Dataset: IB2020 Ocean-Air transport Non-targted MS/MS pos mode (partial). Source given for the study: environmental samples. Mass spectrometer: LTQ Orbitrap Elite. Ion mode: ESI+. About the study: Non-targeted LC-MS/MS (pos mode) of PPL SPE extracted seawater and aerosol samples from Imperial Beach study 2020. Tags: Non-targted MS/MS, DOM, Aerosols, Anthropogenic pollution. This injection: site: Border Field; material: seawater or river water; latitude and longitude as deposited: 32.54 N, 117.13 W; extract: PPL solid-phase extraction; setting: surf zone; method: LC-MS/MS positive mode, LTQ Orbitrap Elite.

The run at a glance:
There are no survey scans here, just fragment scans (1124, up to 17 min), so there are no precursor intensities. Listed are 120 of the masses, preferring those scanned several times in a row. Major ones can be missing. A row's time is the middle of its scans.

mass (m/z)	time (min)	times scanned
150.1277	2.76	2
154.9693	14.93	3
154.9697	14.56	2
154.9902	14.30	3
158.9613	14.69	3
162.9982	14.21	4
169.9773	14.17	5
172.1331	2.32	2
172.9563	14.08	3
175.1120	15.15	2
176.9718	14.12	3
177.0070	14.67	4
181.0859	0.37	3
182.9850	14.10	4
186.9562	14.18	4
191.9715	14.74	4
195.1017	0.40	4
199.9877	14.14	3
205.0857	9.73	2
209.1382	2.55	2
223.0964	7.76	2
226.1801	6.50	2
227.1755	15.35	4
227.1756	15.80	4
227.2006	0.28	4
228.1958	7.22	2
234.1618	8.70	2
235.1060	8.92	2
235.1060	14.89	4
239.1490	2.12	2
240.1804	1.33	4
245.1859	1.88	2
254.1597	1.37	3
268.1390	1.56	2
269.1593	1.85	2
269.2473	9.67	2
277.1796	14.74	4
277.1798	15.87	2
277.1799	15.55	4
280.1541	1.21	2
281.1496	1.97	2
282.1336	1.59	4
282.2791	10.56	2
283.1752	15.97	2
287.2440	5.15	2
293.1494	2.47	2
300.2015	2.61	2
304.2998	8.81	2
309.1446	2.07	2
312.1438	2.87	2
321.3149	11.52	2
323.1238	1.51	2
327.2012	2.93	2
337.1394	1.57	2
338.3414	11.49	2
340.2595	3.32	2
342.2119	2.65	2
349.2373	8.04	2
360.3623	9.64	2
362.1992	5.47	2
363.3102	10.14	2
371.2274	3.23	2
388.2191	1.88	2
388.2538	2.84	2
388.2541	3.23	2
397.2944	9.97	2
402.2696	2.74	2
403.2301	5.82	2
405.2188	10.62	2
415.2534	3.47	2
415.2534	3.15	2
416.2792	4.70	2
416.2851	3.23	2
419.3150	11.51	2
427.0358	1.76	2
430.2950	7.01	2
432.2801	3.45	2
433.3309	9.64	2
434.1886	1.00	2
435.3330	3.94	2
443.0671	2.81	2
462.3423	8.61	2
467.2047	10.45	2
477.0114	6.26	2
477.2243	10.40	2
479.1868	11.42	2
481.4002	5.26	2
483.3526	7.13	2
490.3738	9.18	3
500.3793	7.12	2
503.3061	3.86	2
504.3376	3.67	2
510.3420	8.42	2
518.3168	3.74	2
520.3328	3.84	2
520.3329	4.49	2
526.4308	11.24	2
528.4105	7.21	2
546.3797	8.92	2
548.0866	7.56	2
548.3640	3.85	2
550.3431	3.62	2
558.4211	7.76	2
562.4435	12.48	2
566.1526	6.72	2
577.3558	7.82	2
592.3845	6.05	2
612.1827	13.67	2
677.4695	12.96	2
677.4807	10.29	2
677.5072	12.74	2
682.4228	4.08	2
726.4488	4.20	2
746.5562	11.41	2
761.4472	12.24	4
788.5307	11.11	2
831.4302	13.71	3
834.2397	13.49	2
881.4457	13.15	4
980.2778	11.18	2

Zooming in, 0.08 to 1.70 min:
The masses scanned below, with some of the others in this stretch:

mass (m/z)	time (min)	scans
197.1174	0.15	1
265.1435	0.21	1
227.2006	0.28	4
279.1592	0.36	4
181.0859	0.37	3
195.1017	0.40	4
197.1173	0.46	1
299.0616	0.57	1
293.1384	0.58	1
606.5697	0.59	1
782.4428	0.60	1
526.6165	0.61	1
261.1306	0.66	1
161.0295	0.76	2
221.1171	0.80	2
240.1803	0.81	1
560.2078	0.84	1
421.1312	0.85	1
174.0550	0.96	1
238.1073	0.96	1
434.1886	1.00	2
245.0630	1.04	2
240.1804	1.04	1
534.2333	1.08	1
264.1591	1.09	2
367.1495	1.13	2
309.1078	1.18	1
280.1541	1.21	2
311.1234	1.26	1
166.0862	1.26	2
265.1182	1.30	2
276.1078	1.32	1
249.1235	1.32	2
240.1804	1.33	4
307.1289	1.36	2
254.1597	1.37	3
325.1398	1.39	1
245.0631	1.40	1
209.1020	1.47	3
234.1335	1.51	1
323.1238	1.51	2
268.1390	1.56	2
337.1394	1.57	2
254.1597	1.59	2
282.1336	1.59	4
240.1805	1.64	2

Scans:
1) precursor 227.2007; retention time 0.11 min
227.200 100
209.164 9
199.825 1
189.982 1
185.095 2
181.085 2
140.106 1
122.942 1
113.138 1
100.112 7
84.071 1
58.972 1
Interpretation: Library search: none. Formula: undetermined.

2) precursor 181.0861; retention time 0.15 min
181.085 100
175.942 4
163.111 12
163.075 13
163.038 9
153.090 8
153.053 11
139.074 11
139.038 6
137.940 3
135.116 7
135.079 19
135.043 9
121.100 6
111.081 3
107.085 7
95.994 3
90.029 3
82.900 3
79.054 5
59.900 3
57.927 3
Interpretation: C10H13O3+; most likely C10H12O3 as [M+H]+. No structure assigned. This scan alone may not settle the call.
Ranked candidates for C10H12O3 [M+H]+: Anisyl acetate, COc1ccc(COC(C)=O)cc1 0.20; COc1ccc(CCC(=O)O)cc1 0.03; other 0.77
Peaks: m/z 79.054 C6H7+; m/z 107.085 C8H11+ (loss of C2H2O3); m/z 111.081 C7H11O+ (loss of C3H2O2); m/z 135.043 C8H7O2+ (loss of C2H6O); m/z 135.079 C9H11O+ (loss of CH2O2); m/z 139.038 C7H7O3+ (loss of C3H6); m/z 139.074 C8H11O2+ (loss of C2H2O); m/z 153.053 C8H9O3+ (loss of C2H4); m/z 153.090 C9H13O2+ (loss of CO); m/z 163.075 C10H11O2+ (loss of H2O); m/z 181.085 C10H13O3+ (precursor)

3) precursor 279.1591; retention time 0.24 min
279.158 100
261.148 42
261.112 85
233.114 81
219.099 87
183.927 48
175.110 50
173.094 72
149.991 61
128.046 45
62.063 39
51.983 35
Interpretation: Tentative composition C16H23O4+.

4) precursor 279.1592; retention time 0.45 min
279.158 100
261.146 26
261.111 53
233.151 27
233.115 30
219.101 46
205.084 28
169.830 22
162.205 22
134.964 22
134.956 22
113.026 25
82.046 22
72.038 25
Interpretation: Ion formula C16H23O4+; adduct and structure open.

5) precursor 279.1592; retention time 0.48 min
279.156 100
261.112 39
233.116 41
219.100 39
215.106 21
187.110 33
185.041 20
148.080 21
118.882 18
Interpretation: Tentative composition C16H23O4+.
Ranked candidates for C16H22O4 [M+H]+: ethyl 6-(2-ethoxyphenyl)-6-oxohexanoate, CCOC(=O)CCCCC(=O)c1ccccc1OCC 0.14; ethyl 7-(2-methoxyphenyl)-7-oxoheptanoate, CCOC(=O)CCCCCC(=O)c1ccccc1OC 0.06; ethyl 7-(4-methoxyphenyl)-7-oxoheptanoate, CCOC(=O)CCCCCC(=O)c1ccc(OC)cc1 0.04; other 0.76
Peaks: m/z 187.110 C13H15O+ (loss of C3H8O3); m/z 215.106 C14H15O2+; m/z 219.100 C13H15O3+ (loss of C3H8O); m/z 233.116 C14H17O3+ (loss of C2H6O); m/z 279.156 C16H23O4+ (precursor)

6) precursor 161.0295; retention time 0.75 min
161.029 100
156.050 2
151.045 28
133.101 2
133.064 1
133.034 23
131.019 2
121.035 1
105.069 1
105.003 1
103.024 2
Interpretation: Probably not a sample metabolite as such: magnesium adduct ion, MgC4H9O5+. This scan alone may not settle the call.

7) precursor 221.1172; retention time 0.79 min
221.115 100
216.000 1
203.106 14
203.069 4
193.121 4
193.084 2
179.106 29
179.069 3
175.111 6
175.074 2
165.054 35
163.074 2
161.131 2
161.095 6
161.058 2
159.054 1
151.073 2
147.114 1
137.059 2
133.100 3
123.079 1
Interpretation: C13H17O3+; most likely C13H16O3 as [M+H]+. No structure assigned.
Peaks: m/z 133.100 C10H13+ (loss of C3H4O3); m/z 137.059 C8H9O2+ (loss of C5H8O); m/z 161.058 C10H9O2+ (loss of C3H8O); m/z 161.095 C11H13O+ (loss of C2H4O2); m/z 165.054 C9H9O3+ (loss of C4H8); m/z 175.074 C11H11O2+ (loss of C2H6O); m/z 175.111 C12H15O+ (loss of CH2O2); m/z 179.069 C10H11O3+ (loss of C3H6); m/z 179.106 C11H15O2+ (loss of C2H2O); m/z 193.121 C12H17O2+ (loss of CO); m/z 203.106 C13H15O2+ (loss of H2O); m/z 221.115 C13H17O3+ (precursor)

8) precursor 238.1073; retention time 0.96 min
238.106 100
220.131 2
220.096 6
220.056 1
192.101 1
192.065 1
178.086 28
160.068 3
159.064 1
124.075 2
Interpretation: C12H16NO4+; most likely C12H15NO4 as [M+H]+. No structure assigned.
Peaks: m/z 124.075 C7H10NO+; m/z 178.086 C10H12NO2+ (loss of C2H4O2); m/z 192.101 C11H14NO2+ (loss of CH2O2); m/z 220.096 C12H14NO3+ (loss of H2O); m/z 238.106 C12H16NO4+ (precursor)

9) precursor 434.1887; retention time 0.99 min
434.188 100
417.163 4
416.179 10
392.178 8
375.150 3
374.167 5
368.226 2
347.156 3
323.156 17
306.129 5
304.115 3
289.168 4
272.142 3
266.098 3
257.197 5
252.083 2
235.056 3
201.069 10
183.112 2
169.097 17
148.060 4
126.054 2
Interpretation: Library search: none. Tentative formulas, best first: C19H29N3NaO7+ 0.40; C25H28N3O2S+ 0.39. Mass differences fit C2H2O to 392.178, C2H4O2 to 374.167. Low-mass fragments fit 169.097 C8H13N2O2+, 148.060 C5H10NO4+, 126.054 C6H8NO2+.

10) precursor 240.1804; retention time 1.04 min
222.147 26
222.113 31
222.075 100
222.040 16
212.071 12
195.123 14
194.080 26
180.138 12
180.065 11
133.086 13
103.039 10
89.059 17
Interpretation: Ion formula C10H26NO5+; adduct and structure open. This scan alone may not settle the call.

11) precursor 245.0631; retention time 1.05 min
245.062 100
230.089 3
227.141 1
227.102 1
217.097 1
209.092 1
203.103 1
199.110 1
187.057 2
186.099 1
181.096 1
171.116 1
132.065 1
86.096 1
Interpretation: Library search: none. Formula: undetermined.

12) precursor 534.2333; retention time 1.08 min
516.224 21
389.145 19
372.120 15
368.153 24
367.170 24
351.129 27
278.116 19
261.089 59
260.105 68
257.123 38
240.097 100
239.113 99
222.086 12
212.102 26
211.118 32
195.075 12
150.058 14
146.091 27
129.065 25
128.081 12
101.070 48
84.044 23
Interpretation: C20H36N7O8S+; most likely C20H35N7O8S as [M+H]+. No structure assigned. Class: Polypeptides.
Ranked candidates for C20H35N7O8S [M+H]+: CSCCC(NC(=O)C(CCC(N)=O)NC(=O)C(CCC(N)=O)NC(=O)C(N)CCC(N)=O)C(=O)O (in silico) 0.19; other 0.81
Peaks: m/z 84.044 C4H6NO+; m/z 101.070 C4H9N2O+; m/z 128.081 C5H10N3O+; m/z 129.065 C5H9N2O2+; m/z 146.091 C5H12N3O2+; m/z 150.058 C5H12NO2S+; m/z 195.075 C9H11N2O3+; m/z 211.118 C9H15N4O2+; m/z 212.102 C9H14N3O3+; m/z 222.086 C10H12N3O3+; m/z 239.113 C10H15N4O3+; m/z 240.097 C10H14N3O4+; m/z 351.129 C15H19N4O6+; m/z 367.170 C15H23N6O5+; m/z 368.153 C19H22N5OS+; m/z 372.120 C15H22N3O6S+; m/z 389.145 C18H21N4O6+

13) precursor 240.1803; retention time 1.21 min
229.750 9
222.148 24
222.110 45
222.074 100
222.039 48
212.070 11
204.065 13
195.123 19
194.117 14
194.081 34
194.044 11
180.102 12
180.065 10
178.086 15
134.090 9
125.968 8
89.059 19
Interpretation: Ion formula C10H26NO5+; adduct and structure open. This scan alone may not settle the call.

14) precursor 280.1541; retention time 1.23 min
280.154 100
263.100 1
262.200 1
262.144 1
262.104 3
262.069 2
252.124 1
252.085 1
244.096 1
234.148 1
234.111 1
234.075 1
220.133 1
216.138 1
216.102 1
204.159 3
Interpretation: Tentative composition C15H22NO4+. This scan alone may not settle the call.

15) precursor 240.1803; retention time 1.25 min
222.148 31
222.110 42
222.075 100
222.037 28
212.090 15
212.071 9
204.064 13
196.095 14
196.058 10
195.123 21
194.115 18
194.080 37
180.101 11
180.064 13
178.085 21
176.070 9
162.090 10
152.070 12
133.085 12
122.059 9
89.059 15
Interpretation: Ion formula C10H26NO5+; adduct and structure open. This scan alone may not settle the call.

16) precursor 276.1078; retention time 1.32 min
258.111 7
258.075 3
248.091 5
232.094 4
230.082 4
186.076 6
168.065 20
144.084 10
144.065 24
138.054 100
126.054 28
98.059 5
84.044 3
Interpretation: [M+H-H2O]+ of C11H19NO8, probably N-Acetylmuramic Acid, CC(=O)NC1C(O)OC(CO)C(O)C1OC(C)C(=O)O.
Ranked candidates: N-Acetylmuramic Acid, CC(=O)NC1C(O)OC(CO)C(O)C1OC(C)C(=O)O as [M+H-H2O]+ 0.75; CC(O)=NC1C2OCC(O2)C(O)C1OC(C)C(=O)O as [M+H]+ 0.13; other 0.12
Peaks: m/z 98.059 C5H8NO+; m/z 126.054 C6H8NO2+; m/z 138.054 C7H8NO2+; m/z 144.065 C6H10NO3+; m/z 168.065 C8H10NO3+

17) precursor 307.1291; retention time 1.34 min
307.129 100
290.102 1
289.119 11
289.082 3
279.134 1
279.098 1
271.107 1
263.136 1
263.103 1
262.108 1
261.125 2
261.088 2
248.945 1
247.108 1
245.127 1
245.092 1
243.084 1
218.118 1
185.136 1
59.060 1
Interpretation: Tentative composition C15H19N2O5+. May be an in-source fragment.

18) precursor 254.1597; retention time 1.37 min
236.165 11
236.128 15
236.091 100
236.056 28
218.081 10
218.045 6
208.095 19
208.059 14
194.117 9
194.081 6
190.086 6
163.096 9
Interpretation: Ion formula C10H24NO6+; adduct and structure open. This scan alone may not settle the call.

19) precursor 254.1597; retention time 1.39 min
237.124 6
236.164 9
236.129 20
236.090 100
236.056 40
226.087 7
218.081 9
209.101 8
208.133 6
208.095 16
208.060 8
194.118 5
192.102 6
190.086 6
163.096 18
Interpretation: Ion formula C10H24NO6+; adduct and structure open. This scan alone may not settle the call.

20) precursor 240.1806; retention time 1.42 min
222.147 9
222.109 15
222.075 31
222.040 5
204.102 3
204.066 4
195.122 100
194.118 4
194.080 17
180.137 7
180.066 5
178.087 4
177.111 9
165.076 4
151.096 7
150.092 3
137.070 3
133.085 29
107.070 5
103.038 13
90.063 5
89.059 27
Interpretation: Tentatively 3,6,9,12-Tetraoxatetradecan-1-ol, CCOCCOCCOCCOCCO (C10H22O5, [M+NH4]+).
Ranked candidates for C10H22O5 [M+NH4]+: 3,6,9,12-Tetraoxatetradecan-1-ol, CCOCCOCCOCCOCCO 0.61; other 0.39
Peaks: m/z 89.059 C4H9O2+; m/z 103.038 C4H7O3+; m/z 107.070 C4H11O3+; m/z 151.096 C6H15O4+ (loss of C4H11NO); m/z 177.111 C8H17O4+; m/z 195.122 C8H19O5+ (loss of C2H7N)

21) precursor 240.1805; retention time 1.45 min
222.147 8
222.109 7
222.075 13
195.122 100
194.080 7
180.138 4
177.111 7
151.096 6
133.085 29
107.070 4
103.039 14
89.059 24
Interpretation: C10H26NO5+; most likely C10H22O5 as [M+NH4]+. No structure assigned. Class: Organooxygen compounds. This scan alone may not settle the call.
Ranked candidates for C10H22O5 [M+NH4]+: 3,6,9,12-Tetraoxatetradecan-1-ol, CCOCCOCCOCCOCCO 0.35; other 0.65
Peaks: m/z 89.059 C4H9O2+; m/z 103.039 C4H7O3+; m/z 107.070 C4H11O3+; m/z 151.096 C6H15O4+ (loss of C4H11NO); m/z 177.111 C8H17O4+; m/z 195.122 C8H19O5+ (loss of C2H7N)

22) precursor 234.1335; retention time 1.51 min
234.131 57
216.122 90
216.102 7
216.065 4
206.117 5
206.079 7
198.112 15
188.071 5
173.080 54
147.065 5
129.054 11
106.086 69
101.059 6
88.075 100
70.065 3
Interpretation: C10H20NO5+; most likely C10H19NO5 as [M+H]+. No structure assigned.
Ranked candidates for C10H19NO5 [M+H]+: O=C(O)CCCCC(=O)OCCNCCO (in silico) 0.08; 6-[bis(2-hydroxyethyl)amino]-6-oxohexanoic acid, O=C(O)CCCCC(=O)N(CCO)CCO (in silico) 0.04; other 0.88
Peaks: m/z 88.075 C4H10NO+; m/z 101.059 C5H9O2+; m/z 106.086 C4H12NO2+; m/z 129.054 C6H9O3+; m/z 147.065 C6H11O4+ (loss of C4H9NO); m/z 173.080 C8H13O4+ (loss of C2H7NO); m/z 198.112 C10H16NO3+ (loss of 2 H2O); m/z 216.122 C10H18NO4+ (loss of H2O); m/z 234.131 C10H20NO5+ (precursor)

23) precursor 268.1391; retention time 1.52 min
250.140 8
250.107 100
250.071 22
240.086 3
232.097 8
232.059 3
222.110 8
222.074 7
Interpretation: Tentative composition C10H22NO7+. Another ion of the same compound would help confirm this.

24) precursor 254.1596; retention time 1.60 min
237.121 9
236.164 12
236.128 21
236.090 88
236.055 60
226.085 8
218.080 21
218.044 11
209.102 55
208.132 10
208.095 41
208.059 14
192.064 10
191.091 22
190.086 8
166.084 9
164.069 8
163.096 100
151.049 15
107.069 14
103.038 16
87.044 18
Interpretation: Ion formula C10H24NO6+; adduct and structure open. This scan alone may not settle the call.

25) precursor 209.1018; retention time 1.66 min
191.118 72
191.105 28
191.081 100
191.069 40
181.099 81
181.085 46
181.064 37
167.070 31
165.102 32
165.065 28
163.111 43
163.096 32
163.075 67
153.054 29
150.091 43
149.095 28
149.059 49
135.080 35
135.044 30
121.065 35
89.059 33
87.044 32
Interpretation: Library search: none. Formula: undetermined. Mass differences fit CH2O2 to 163.096. Low-mass fragments fit 165.102 C9H13N2O+, 163.096 C7H15O4+, 89.059 C4H9O2+, 87.044 C4H7O2+. Often a marker: 89.059 (polyethylene glycol unit); isomers are possible.

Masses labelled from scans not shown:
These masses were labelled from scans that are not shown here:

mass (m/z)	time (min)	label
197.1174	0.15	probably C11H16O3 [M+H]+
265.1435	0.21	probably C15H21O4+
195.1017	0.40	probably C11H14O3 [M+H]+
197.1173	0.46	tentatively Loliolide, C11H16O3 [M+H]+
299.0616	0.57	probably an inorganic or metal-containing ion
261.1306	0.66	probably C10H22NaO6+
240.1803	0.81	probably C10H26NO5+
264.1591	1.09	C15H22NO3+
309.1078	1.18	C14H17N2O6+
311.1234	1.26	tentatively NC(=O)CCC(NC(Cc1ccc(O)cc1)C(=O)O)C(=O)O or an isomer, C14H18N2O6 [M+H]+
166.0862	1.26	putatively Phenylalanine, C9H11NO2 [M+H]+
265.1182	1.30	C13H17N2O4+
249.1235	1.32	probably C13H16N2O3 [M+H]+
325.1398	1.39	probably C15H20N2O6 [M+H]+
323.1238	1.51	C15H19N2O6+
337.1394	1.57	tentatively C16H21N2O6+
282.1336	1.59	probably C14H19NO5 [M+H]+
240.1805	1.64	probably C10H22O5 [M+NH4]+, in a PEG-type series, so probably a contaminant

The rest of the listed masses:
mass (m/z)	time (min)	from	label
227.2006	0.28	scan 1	not assigned
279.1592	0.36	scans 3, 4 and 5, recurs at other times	tentatively C16H23O4+ (perhaps background, or a peak's tail)
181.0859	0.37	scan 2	probably C10H12O3 [M+H]+
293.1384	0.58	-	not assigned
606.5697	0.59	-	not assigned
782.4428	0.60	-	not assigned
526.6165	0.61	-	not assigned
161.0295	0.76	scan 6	probably a magnesium adduct ion
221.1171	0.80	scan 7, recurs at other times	probably C13H16O3 [M+H]+ (perhaps background, or a peak's tail)
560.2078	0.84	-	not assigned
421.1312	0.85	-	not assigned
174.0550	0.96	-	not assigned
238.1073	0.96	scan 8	probably C12H15NO4 [M+H]+
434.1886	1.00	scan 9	not assigned
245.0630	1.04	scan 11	not assigned
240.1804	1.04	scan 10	probably C10H26NO5+
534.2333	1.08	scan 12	probably C20H35N7O8S [M+H]+
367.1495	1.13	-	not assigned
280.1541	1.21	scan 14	tentatively C15H22NO4+
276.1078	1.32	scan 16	likely N-Acetylmuramic Acid, C11H19NO8 [M+H-H2O]+
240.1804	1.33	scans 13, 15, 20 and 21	tentatively 3,6,9,12-Tetraoxatetradecan-1-ol, C10H22O5 [M+NH4]+, usually a lab contaminant
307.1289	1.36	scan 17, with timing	probably [M+H-H2O]+ of the molecule that gives 325.1398 (C15H20N2O6)
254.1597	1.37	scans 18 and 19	probably C10H24NO6+
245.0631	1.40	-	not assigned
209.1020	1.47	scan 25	not assigned
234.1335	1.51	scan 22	probably C10H19NO5 [M+H]+
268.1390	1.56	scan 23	tentatively C10H22NO7+
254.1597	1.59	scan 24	probably C10H24NO6+

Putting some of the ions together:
- At 1.39 min, 2 masses probably come from one molecule, C15H20N2O6: 325.1398 [M+H]+ and 307.1289 [M+H-H2O]+.